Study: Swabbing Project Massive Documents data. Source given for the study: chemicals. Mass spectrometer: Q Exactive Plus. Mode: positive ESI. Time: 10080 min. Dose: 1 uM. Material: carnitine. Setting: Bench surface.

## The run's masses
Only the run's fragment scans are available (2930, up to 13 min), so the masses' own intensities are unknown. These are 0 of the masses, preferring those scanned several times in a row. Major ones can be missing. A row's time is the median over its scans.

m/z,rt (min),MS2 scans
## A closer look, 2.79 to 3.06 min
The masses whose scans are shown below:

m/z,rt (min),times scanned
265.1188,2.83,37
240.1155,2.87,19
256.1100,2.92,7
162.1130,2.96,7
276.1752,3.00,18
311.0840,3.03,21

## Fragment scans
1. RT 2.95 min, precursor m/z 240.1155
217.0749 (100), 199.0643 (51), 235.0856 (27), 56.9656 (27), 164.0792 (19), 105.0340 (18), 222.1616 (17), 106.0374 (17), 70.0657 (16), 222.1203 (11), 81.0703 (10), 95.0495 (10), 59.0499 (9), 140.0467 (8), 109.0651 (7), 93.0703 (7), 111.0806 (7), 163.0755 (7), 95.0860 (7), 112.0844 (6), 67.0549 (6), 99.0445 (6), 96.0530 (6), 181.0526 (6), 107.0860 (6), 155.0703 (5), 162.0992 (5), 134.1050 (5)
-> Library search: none. Formula: undetermined. By mass alone: 107.0860 C8H11+, 95.0860 C7H11+, 93.0703 C7H9+, 81.0703 C6H9+, 70.0657 C4H8N+, 67.0549 C5H7+, 59.0499 C3H7O+. Possible markers: 70.0657 (proline immonium).

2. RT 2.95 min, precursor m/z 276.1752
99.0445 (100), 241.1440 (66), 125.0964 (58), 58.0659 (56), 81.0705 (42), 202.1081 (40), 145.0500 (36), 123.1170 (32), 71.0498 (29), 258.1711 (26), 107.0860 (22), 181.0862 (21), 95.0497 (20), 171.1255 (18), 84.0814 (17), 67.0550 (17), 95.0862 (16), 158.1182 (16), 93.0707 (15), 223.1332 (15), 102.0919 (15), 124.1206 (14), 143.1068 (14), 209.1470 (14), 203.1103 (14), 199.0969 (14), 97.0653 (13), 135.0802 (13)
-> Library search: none. Formula: undetermined. By mass alone: 123.1170 C9H15+, 102.0919 C5H12NO+, 97.0653 C6H9O+, 95.0862 C7H11+, 93.0707 C7H9+, 84.0814 C5H10N+, 81.0705 C6H9+, 71.0498 C4H7O+, 67.0550 C5H7+, 58.0659 C3H8N+. Possible markers: 84.0814 (lysine or pipecolate immonium).

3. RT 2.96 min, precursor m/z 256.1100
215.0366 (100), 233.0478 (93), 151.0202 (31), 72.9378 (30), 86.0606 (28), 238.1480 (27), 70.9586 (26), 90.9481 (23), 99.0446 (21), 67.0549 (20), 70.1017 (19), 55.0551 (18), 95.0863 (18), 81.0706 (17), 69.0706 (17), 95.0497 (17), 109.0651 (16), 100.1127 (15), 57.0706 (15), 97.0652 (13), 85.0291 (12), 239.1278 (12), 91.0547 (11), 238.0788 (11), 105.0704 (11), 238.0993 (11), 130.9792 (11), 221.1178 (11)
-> Likely iron adduct ion: FeC10H25O2Na+.

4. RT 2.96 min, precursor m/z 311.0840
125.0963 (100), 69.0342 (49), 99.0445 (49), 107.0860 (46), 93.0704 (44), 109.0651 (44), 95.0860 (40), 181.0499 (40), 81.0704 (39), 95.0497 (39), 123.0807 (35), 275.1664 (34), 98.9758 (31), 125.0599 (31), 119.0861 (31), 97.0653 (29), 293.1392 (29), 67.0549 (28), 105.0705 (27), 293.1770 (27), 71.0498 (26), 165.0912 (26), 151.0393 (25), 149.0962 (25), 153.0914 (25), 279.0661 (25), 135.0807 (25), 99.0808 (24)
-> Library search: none. Tentative formulas, best first: C18H16O3P+, score 0.48; C19H16ClO2+, score 0.17. By mass alone: 119.0861 C9H11+, 107.0860 C8H11+, 105.0705 C8H9+, 95.0860 C7H11+, 93.0704 C7H9+, 81.0704 C6H9+, 71.0498 C4H7O+, 69.0342 C4H5O+, 67.0549 C5H7+.

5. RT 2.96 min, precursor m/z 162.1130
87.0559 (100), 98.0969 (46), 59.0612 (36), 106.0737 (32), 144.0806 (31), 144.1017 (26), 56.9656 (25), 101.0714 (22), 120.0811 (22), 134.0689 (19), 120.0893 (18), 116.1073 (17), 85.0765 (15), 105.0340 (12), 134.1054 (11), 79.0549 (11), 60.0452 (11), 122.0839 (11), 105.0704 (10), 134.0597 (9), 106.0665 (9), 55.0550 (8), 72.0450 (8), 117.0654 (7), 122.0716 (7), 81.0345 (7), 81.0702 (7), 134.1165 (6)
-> Ion formula probably C7H16NO3+. Some main peaks are unassigned, so the spectrum may be mixed.

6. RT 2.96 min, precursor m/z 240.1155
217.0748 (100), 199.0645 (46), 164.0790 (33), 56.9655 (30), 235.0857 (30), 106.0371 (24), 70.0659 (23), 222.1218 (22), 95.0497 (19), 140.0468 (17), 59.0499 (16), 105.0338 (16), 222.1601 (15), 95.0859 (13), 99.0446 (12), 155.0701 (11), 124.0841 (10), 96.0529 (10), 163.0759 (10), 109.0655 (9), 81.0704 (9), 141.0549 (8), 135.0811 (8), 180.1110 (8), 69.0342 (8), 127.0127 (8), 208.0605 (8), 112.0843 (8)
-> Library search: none. Formula: undetermined. By mass alone: 135.0811 C9H11O+, 109.0655 C7H9O+, 95.0859 C7H11+, 95.0497 C6H7O+, 81.0704 C6H9+, 70.0659 C4H8N+, 69.0342 C4H5O+, 59.0499 C3H7O+. Possible markers: 70.0659 (proline immonium).

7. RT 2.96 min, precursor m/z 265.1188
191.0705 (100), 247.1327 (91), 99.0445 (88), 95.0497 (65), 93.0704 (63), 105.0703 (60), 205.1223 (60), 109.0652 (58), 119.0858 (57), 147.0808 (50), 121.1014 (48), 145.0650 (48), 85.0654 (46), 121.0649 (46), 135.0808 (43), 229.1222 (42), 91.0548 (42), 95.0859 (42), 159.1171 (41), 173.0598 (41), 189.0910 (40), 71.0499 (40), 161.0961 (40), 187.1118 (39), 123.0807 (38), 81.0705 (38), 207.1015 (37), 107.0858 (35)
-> Likely Phenylacetylglutamine, NC(=O)CCC(NC(=O)Cc1ccccc1)C(=O)O (C13H16N2O4, [M+H]+). Class: Carboxylic acids and derivatives. This scan alone may not settle the call.
Assigned peaks:
m/z 71.0499 C4H7O+
m/z 81.0705 C6H9+
m/z 85.0654 C5H9O+
m/z 91.0548 C7H7+ benzyl/tropylium
m/z 93.0704 C7H9+
m/z 95.0497 C6H7O+
m/z 95.0859 C7H11+
m/z 99.0445 C5H7O2+
m/z 105.0703 C8H9+
m/z 107.0858 C8H11+
m/z 109.0652 C7H9O+
m/z 119.0858 C9H11+
m/z 121.0649 C8H9O+
m/z 121.1014 C9H13+
m/z 123.0807 C8H11O+
m/z 135.0808 C9H11O+
m/z 145.0650 C10H9O+
m/z 147.0808 C10H11O+
m/z 159.1171 C12H15+
m/z 161.0961 C11H13O+
m/z 173.0598 C11H9O2+ (C2H8N2O2 lost)
m/z 189.0910 C12H13O2+ (CH4N2O2 lost)
m/z 191.0705 C11H11O3+ (C2H6N2O lost)
m/z 207.1015 C12H15O3+ (CH2N2O lost)
Chance of each structure for C13H16N2O4 [M+H]+:
Phenylacetylglutamine, NC(=O)CCC(NC(=O)Cc1ccccc1)C(=O)O: 0.75
none of these: 0.25

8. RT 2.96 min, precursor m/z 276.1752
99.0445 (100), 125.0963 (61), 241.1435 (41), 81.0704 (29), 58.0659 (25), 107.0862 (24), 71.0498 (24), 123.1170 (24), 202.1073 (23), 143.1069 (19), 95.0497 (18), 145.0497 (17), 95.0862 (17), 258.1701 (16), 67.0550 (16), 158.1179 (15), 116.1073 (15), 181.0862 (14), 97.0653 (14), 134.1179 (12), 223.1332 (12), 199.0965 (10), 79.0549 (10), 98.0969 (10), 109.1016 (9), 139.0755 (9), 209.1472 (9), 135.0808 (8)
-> Ion formula probably C20H22N+. This spectrum alone may not be enough to confirm it. Some main peaks are unassigned, so the spectrum may be mixed.

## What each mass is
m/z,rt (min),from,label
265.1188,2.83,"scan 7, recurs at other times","likely Phenylacetylglutamine, C13H16N2O4 [M+H]+ (perhaps background, or a peak's tail)"
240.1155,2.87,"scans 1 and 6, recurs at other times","unassigned (perhaps background, or a peak's tail)"
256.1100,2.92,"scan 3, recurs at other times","probably an iron adduct ion (perhaps background, or a peak's tail)"
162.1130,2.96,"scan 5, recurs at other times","tentatively C7H16NO3+ (the spectrum may be mixed) (perhaps background, or a peak's tail)"
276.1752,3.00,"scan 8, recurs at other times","tentatively C20H22N+ (the spectrum may be mixed) (perhaps background, or a peak's tail)"
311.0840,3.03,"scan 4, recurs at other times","unassigned (perhaps background, or a peak's tail)"